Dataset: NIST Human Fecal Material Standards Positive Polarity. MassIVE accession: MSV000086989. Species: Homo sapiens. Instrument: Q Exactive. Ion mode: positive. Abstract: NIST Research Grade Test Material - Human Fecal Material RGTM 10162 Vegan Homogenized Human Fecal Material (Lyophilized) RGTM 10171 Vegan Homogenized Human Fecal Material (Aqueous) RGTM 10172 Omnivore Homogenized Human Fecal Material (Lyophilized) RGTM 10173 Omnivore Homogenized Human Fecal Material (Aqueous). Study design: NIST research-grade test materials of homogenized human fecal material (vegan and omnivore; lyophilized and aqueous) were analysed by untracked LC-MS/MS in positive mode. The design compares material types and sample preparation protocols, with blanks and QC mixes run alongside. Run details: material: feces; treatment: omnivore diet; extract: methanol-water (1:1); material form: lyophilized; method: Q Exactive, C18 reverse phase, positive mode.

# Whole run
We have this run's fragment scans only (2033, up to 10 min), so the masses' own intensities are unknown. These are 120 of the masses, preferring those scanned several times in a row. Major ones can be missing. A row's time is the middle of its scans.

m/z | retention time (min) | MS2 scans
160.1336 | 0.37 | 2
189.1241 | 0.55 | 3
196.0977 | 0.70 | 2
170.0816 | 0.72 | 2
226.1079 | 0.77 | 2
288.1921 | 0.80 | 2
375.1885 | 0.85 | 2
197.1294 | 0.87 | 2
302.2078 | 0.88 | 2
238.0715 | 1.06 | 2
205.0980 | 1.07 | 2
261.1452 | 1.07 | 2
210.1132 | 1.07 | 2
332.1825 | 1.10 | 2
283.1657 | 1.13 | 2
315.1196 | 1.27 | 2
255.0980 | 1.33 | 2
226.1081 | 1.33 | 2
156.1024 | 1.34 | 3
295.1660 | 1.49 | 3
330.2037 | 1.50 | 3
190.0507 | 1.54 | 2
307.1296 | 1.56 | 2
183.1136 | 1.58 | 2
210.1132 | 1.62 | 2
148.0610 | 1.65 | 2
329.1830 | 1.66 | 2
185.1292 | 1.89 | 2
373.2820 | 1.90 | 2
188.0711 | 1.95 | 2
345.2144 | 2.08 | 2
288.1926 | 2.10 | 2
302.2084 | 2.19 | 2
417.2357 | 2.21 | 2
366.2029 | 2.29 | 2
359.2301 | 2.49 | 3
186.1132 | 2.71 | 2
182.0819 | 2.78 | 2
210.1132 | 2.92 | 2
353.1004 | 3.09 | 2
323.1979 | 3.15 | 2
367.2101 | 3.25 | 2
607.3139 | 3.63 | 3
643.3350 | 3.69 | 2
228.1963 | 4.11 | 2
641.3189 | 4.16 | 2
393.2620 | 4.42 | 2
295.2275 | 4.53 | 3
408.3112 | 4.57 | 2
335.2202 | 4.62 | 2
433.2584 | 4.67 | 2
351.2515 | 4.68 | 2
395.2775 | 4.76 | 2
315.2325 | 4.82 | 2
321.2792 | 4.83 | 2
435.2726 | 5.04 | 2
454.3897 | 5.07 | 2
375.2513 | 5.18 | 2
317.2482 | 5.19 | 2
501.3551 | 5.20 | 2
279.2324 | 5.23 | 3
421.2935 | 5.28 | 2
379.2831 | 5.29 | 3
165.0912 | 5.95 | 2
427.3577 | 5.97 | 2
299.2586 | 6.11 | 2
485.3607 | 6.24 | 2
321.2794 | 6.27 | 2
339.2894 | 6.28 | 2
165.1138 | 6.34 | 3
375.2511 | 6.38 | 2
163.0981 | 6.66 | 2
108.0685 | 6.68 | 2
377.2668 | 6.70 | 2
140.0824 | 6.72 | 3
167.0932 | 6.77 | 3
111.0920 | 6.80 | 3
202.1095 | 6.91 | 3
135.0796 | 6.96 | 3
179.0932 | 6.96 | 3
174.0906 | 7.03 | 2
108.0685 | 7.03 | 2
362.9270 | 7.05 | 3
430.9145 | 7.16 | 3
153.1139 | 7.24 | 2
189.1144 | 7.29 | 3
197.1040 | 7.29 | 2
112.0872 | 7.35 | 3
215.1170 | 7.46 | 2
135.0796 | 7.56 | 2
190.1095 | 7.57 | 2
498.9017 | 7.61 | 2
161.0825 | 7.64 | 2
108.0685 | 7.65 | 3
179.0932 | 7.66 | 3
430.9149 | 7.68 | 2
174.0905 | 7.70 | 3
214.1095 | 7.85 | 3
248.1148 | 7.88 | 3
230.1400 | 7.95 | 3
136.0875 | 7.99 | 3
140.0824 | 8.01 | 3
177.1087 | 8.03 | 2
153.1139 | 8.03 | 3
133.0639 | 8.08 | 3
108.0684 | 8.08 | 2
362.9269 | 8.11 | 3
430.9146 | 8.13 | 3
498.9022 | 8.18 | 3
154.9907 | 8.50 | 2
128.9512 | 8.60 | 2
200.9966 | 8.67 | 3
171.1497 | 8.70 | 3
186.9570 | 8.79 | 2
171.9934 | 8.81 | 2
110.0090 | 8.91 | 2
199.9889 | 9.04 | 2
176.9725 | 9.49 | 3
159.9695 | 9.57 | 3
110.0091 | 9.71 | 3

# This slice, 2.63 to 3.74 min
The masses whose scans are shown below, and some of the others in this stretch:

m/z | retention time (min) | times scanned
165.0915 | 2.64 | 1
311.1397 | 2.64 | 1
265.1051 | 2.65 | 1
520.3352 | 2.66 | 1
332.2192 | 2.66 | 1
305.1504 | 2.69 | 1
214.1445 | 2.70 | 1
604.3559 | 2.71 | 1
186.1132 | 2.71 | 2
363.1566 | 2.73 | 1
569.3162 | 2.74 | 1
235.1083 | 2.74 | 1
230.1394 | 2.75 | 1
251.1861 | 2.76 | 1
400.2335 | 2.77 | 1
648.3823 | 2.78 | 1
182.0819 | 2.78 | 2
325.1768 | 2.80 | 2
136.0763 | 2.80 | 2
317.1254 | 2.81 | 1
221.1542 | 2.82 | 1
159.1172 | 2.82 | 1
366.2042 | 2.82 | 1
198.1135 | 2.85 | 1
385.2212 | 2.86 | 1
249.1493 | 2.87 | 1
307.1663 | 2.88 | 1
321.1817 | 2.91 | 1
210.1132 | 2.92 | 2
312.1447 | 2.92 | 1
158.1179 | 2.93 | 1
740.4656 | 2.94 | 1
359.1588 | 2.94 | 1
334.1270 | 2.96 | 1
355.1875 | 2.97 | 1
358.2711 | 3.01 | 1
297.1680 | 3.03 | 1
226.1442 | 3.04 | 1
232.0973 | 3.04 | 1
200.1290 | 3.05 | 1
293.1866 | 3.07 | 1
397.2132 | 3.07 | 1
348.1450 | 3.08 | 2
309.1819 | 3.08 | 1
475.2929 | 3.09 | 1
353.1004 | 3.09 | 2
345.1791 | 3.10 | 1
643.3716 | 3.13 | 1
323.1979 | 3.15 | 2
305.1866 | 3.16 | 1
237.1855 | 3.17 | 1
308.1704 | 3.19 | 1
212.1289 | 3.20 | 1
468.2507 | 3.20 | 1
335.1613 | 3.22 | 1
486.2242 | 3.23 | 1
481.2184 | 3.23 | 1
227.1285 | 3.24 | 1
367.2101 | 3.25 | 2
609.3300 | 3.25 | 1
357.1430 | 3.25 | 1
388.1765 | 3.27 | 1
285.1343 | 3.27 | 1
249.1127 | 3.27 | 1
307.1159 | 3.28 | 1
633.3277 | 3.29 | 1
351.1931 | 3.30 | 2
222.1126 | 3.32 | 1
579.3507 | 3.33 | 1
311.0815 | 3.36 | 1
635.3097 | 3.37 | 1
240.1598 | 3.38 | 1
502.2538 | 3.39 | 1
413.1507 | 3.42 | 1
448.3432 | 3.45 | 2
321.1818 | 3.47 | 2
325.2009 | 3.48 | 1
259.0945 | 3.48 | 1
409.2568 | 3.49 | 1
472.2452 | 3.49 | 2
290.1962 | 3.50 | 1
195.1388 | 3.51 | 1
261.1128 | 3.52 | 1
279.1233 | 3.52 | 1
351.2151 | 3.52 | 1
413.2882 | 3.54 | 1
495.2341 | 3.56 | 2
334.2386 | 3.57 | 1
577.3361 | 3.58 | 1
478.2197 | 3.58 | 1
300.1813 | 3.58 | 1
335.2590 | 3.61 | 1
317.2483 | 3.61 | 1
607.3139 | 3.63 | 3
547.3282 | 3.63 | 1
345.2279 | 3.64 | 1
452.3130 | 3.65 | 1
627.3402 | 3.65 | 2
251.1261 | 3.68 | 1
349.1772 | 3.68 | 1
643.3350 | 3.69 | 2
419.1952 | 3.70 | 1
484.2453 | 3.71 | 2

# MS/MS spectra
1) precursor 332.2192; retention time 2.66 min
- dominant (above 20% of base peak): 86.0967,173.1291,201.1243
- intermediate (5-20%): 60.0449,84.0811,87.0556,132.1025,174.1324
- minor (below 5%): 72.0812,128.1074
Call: C15H30N3O5+; most likely C15H29N3O5 as [M+H]+. No structure assigned. Confidence 0.96. Likely class: Carboxylic acids and derivatives.
Chance of each structure for C15H29N3O5 [M+H]+:
Ser-Ile-Ile, CCC(C)C(NC(=O)C(NC(=O)C(N)CO)C(C)CC)C(=O)O 0.16
Ser-Ile-Leu, CCC(C)C(NC(=O)C(N)CO)C(=O)NC(CC(C)C)C(=O)O 0.10
Ser-Leu-Leu, CC(C)CC(NC(=O)C(CC(C)C)NC(=O)C(N)CO)C(=O)O 0.04
Ser-Leu-Ile, CCC(C)C(NC(=O)C(CC(C)C)NC(=O)C(N)CO)C(=O)O 0.04
something else 0.66

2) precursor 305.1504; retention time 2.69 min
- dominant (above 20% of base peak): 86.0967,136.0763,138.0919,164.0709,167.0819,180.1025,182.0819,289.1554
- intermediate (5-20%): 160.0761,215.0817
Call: Best ion formula, uncertain: C16H21N2O4+. Confidence 0.86.

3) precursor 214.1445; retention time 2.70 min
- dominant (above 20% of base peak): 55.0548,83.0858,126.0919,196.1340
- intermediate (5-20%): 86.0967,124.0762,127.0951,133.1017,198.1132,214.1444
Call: The ion is C11H20NO3+. Confidence 0.96.

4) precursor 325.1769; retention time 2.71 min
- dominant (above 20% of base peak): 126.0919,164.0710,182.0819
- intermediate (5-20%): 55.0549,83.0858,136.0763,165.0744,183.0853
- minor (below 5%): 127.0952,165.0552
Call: Best ion formula, uncertain: C16H25N2O5+. This spectrum alone may not be enough to confirm it. Confidence 0.72.

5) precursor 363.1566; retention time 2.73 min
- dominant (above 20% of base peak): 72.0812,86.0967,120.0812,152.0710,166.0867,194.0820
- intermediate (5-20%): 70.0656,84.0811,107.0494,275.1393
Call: C18H23N2O6+; most likely C18H22N2O6 as [M+H]+. No structure assigned. Confidence 0.94.

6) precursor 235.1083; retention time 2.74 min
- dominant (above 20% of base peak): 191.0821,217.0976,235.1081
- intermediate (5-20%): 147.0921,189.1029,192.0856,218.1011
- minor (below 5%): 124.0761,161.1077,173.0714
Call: The ion is C12H15N2O3+. Confidence 1.00.

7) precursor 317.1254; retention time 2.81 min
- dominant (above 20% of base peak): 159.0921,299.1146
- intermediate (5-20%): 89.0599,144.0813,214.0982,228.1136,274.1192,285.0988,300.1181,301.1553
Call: C15H17N4O4+; most likely C15H16N4O4 as [M+H]+. No structure assigned. This scan alone may not settle the call. Confidence 0.74.

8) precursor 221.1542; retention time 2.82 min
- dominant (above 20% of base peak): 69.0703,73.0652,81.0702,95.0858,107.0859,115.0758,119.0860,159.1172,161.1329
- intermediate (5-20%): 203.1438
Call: C14H21O2+; most likely C14H20O2 as [M+H]+. No structure assigned. Confidence 0.88.

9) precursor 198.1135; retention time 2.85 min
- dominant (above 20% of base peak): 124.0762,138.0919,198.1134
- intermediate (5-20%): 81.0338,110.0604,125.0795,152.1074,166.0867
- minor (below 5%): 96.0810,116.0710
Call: C10H16NO3+; most likely C10H15NO3 as [M+H]+. No structure assigned. Confidence 0.75.
Chance of each structure for C10H15NO3 [M+H]+:
2-Carbomethoxytropinone, COC(=O)C1C(=O)CC2CCC1N2C 0.08
(4-ethyl-1-methyl-5-oxo-2H-pyrrol-2-yl) propanoate, CCC(=O)OC1C=C(CC)C(=O)N1C 0.03
something else 0.89

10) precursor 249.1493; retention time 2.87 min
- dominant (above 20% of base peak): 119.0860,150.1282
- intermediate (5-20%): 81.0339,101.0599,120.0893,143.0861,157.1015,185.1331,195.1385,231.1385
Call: The ion is C15H21O3+. Confidence 1.00.

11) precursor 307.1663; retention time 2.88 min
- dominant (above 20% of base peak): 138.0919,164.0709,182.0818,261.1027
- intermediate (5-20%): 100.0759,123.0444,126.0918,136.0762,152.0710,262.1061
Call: The ion is C16H23N2O4+. This scan alone may not settle the call. Confidence 0.95.

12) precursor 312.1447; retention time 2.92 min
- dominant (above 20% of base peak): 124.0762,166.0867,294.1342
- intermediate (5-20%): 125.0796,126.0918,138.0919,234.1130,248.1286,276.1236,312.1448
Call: The ion is C15H22NO6+. Confidence 0.99.

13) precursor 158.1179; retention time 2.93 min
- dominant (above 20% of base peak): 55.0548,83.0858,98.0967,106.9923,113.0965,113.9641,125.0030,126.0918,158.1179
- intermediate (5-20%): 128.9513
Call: C8H16NO2+; most likely C8H15NO2 as [M+H]+. No structure assigned. Confidence 0.85.

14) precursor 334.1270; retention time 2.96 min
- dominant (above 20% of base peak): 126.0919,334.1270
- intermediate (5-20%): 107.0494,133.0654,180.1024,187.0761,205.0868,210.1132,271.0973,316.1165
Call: The ion is C15H21NNaO6+. This ion alone may not settle the call. Confidence 0.92.

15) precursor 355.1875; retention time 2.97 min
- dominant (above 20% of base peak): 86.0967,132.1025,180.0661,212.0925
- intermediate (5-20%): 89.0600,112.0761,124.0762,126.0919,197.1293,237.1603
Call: Best ion formula, uncertain: C17H27N2O6+. This ion alone may not settle the call. Confidence 0.66.

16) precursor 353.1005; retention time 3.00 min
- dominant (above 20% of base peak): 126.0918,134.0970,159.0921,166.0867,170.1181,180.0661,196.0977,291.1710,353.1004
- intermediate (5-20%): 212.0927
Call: Low-mass fragments fit 170.1181 C9H16NO2+, 159.0921 C10H11N2+, 134.0970 C9H12N+, 126.0918 C7H12NO+. Often a marker: 159.0921 (tryptophan immonium); isomers are possible.

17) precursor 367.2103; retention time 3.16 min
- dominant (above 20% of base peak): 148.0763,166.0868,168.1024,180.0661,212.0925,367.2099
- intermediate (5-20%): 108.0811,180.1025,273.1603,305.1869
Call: Best ion formula, uncertain: C18H32NaO6+. This ion alone may not settle the call. Some main peaks are unassigned, so the spectrum may be mixed.

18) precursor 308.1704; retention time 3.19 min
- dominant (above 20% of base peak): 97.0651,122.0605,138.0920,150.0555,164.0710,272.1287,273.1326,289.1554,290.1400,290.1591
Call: Mass differences fit H2O + NH3 to 273.1326. Low-mass fragments fit 138.0920 C8H12NO+, 97.0651 C6H9O+.

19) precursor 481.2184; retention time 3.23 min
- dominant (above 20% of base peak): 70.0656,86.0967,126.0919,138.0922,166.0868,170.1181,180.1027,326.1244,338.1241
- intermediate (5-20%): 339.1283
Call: Formula candidates: C23H33N2O9+, score 0.27. Low-mass fragments fit 170.1181 C9H16NO2+, 166.0868 C9H12NO2+, 126.0919 C7H12NO+, 86.0967 C5H12N+, 70.0656 C4H8N+. Often a marker: 86.0967 (leucine or isoleucine immonium), 70.0656 (proline immonium); isomers are possible.

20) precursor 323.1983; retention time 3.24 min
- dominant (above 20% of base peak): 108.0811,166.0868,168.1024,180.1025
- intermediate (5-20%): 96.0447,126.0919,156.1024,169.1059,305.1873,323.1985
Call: Best ion formula, uncertain: C17H27N2O4+. Confidence 0.64.

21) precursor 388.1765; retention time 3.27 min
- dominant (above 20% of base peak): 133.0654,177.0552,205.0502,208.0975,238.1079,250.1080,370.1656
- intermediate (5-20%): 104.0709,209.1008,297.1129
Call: C21H26NO6+; most likely C21H25NO6 as [M+H]+. No structure assigned. Confidence 0.71.

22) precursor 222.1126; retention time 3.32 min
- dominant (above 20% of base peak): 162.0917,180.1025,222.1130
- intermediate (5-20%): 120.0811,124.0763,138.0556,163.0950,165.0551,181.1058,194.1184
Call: The ion is C12H16NO3+. Confidence 0.96.

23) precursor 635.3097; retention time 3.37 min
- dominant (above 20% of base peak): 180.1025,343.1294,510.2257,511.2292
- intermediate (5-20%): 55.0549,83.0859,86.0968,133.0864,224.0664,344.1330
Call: C34H43N4O8+; most likely C34H42N4O8 as [M+H]+. No structure assigned. Confidence 0.93. Likely class: Tetrapyrroles and derivatives.

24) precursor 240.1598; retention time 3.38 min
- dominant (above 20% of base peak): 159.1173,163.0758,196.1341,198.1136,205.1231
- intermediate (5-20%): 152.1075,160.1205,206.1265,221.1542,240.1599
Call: The ion is C13H22NO3+. Confidence 1.00.

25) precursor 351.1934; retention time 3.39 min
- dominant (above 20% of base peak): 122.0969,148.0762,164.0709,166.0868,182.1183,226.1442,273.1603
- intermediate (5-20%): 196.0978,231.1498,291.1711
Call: Best ion formula, uncertain: C18H27N2O5+. This scan alone may not settle the call. Confidence 0.71.

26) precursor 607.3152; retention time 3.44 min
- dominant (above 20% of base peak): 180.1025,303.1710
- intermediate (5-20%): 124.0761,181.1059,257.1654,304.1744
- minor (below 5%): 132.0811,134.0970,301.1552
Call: Best ion formula, uncertain: C33H43N4O7+. Confidence 0.89. Likely class: Tetrapyrroles and derivatives.

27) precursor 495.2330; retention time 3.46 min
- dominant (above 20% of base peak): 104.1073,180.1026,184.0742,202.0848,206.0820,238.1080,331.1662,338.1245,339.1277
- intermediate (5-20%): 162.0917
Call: Low-mass fragments fit 104.1073 C5H14NO+. Often a marker: 104.1073 (choline); isomers are possible.

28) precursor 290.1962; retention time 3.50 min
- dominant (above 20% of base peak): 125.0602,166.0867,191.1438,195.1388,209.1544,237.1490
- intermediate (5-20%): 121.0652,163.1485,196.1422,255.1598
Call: C14H28NO5+; most likely C14H24O5 as [M+NH4]+. No structure assigned. Confidence 0.95.

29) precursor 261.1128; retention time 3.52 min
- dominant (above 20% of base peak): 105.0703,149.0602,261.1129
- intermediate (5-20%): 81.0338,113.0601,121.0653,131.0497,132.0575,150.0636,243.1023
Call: The ion is C15H17O4+. Confidence 1.00. Likely class: Prenol lipids.

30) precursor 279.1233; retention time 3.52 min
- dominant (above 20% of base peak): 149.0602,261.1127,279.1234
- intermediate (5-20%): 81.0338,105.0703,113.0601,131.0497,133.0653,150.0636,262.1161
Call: The ion is C15H19O5+. Confidence 1.00.

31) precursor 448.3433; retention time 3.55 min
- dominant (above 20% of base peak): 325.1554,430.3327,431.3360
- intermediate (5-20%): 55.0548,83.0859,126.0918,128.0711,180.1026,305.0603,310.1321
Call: The ion is C27H46NO4+.

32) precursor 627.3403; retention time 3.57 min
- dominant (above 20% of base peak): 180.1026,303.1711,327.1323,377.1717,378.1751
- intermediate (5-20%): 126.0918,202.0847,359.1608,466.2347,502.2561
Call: C33H47N4O8+; most likely C33H46N4O8 as [M+H]+. No structure assigned. Confidence 0.83. Likely class: Tetrapyrroles and derivatives. This scan alone may not settle the call.

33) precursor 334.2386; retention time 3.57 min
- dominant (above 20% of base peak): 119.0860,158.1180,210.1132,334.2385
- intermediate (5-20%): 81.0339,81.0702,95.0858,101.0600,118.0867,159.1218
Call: The ion is C20H32NO3+. Confidence 0.97.

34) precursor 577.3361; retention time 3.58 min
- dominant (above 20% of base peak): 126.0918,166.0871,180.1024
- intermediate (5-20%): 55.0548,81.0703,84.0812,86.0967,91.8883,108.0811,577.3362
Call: Low-mass fragments fit 166.0871 C9H12NO2+, 126.0918 C7H12NO+, 108.0811 C7H10N+, 86.0967 C5H12N+, 84.0812 C5H10N+. Often a marker: 86.0967 (leucine or isoleucine immonium); isomers are possible.

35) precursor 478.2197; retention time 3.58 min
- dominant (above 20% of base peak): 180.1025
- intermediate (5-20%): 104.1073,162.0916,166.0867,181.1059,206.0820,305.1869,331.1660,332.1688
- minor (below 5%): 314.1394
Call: Best ion formula, uncertain: C23H32N3O8+. This spectrum alone may not be enough to confirm it. Confidence 0.58.

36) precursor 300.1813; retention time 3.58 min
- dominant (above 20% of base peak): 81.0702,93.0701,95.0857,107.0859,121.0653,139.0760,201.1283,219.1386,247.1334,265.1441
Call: The ion is C15H26NO5+. Confidence 1.00.

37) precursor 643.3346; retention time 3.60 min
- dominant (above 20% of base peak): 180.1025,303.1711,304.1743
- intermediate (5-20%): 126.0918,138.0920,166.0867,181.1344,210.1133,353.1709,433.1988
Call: Low-mass fragments fit 138.0920 C8H12NO+, 126.0918 C7H12NO+.

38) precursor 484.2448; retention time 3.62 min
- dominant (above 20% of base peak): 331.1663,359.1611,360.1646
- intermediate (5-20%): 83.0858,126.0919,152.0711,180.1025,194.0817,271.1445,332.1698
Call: C26H34N3O6+; most likely C26H33N3O6 as [M+H]+. No structure assigned. Confidence 0.89. Likely class: Tetrapyrroles and derivatives.

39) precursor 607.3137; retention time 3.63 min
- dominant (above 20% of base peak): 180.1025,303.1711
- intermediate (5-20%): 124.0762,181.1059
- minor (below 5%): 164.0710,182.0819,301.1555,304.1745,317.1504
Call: Best ion formula, uncertain: C33H43N4O7+. Confidence 0.82. Likely class: Tetrapyrroles and derivatives.

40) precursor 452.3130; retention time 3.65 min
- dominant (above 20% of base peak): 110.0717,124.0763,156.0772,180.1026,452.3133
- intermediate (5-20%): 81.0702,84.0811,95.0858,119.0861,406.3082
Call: C24H42N3O5+; most likely C24H41N3O5 as [M+H]+. No structure assigned. Confidence 0.79.
Chance of each structure for C24H41N3O5 [M+H]+:
O=C(O)CCCCCCCCCCCCCCCCC(=O)NC(Cc1cnc[nH]1)C(=O)O (in silico) 0.14
O=C(CCCCCCCC1OC1CCCCCCCCO)NC(Cc1cnc[nH]1)C(=O)O (in silico) 0.04
something else 0.82

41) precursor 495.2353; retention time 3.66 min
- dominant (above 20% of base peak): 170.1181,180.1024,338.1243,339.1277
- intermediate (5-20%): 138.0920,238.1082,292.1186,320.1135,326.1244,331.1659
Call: Best ion formula, uncertain: C24H35N2O9+. Confidence 0.63.

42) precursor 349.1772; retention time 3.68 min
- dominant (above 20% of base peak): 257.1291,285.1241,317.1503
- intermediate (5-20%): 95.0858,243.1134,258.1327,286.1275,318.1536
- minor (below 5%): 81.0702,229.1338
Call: C18H25N2O5+; most likely C18H24N2O5 as [M+H]+. No structure assigned. Confidence 0.92.

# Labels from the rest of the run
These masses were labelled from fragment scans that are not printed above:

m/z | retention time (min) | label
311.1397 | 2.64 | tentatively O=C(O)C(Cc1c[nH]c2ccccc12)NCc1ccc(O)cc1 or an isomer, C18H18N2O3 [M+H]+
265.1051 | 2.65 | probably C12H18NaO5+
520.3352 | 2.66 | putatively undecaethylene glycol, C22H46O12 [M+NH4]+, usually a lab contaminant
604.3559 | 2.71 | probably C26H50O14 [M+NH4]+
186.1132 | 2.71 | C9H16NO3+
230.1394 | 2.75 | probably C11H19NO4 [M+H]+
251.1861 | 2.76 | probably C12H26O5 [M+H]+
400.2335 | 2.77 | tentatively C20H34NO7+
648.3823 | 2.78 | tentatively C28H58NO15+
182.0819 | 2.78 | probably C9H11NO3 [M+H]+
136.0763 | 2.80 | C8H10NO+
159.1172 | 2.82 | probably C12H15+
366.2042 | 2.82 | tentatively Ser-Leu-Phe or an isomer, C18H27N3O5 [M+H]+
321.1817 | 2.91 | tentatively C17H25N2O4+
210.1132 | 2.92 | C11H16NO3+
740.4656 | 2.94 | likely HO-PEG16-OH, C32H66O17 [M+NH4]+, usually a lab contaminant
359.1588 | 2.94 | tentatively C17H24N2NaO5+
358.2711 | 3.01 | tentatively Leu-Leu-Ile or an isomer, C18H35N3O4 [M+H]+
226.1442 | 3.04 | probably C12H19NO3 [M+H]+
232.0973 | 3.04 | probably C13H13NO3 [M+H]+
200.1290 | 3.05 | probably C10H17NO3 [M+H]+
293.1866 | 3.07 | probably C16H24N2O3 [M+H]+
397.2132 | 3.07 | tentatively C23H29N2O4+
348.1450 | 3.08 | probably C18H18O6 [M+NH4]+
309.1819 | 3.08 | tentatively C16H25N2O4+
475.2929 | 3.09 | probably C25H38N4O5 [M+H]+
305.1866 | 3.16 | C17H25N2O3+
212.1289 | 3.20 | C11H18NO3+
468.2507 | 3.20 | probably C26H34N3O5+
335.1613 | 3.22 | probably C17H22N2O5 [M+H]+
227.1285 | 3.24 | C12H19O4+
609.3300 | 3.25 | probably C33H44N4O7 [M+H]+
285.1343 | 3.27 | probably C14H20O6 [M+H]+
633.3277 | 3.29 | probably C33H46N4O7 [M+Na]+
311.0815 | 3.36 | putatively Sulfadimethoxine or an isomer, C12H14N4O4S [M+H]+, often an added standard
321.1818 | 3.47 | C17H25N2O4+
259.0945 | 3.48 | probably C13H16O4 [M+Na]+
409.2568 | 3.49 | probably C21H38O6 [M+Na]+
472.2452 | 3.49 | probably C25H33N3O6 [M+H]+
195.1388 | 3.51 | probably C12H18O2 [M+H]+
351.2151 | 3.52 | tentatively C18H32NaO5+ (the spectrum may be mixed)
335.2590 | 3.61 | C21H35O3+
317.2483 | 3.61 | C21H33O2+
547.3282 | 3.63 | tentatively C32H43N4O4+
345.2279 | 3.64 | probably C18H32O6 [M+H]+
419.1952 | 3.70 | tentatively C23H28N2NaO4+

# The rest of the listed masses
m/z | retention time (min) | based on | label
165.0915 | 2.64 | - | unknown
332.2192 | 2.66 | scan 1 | probably C15H29N3O5 [M+H]+
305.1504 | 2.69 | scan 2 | tentatively C16H21N2O4+
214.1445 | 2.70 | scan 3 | C11H20NO3+
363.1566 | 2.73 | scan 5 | probably C18H22N2O6 [M+H]+
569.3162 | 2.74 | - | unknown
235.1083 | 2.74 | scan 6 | C12H15N2O3+
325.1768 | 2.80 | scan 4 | tentatively C16H25N2O5+
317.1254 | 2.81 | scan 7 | probably C15H16N4O4 [M+H]+
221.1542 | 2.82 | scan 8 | probably C14H20O2 [M+H]+
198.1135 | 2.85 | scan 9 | probably C10H15NO3 [M+H]+
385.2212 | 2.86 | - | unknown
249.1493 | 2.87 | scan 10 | C15H21O3+
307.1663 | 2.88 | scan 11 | probably C16H23N2O4+
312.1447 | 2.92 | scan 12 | C15H22NO6+
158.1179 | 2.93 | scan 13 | probably C8H15NO2 [M+H]+
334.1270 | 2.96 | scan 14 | probably C15H21NNaO6+
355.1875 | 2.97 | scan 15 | tentatively C17H27N2O6+
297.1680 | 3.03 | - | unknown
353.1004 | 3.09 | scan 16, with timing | probably [M+Na]+ of the molecule that gives 348.1450 (C18H18O6)
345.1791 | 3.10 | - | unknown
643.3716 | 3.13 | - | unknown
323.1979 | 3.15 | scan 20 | tentatively C17H27N2O4+
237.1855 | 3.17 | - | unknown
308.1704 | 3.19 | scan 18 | unknown
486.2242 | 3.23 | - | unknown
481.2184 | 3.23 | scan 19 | unknown
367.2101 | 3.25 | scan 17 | tentatively C18H32NaO6+ (the spectrum may be mixed)
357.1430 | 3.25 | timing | probably [M+Na]+ of the molecule that gives 335.1613 (C17H22N2O5)
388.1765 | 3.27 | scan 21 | probably C21H25NO6 [M+H]+
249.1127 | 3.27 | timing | probably [M+H-2H2O]+ of the molecule that gives 285.1343 (C14H20O6)
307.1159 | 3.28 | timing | probably [M+Na]+ of the molecule that gives 285.1343 (C14H20O6)
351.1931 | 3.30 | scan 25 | tentatively C18H27N2O5+
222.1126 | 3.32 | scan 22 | C12H16NO3+
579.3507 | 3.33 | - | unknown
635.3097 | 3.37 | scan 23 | probably C34H42N4O8 [M+H]+
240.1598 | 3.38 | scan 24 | C13H22NO3+
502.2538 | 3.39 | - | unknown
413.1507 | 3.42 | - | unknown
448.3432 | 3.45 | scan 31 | probably C27H46NO4+
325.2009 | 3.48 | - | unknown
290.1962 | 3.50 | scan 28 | probably C14H24O5 [M+NH4]+
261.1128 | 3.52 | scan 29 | C15H17O4+
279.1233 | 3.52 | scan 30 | C15H19O5+
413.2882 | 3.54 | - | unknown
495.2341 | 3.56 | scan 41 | tentatively C24H35N2O9+
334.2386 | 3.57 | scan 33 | C20H32NO3+
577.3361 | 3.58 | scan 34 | unknown
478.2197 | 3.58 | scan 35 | tentatively C23H32N3O8+
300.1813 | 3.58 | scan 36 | C15H26NO5+
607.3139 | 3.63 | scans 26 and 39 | tentatively C33H43N4O7+
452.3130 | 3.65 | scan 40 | probably C24H41N3O5 [M+H]+
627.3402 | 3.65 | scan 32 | probably C33H46N4O8 [M+H]+
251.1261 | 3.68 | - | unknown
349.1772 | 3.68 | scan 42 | probably C18H24N2O5 [M+H]+
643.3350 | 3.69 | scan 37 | unknown
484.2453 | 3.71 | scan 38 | probably C26H33N3O6 [M+H]+

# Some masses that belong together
- At 3.08 min, 2 masses probably come from one molecule, C18H18O6: 348.1450 [M+NH4]+ and 353.1004 [M+Na]+.
- At 3.22 min, 2 masses probably come from one molecule, C17H22N2O5: 335.1613 [M+H]+ and 357.1430 [M+Na]+.
- At 3.27 min, 3 masses probably come from one molecule, C14H20O6: 285.1343 [M+H]+, 307.1159 [M+Na]+ and 249.1127 [M+H-2H2O]+.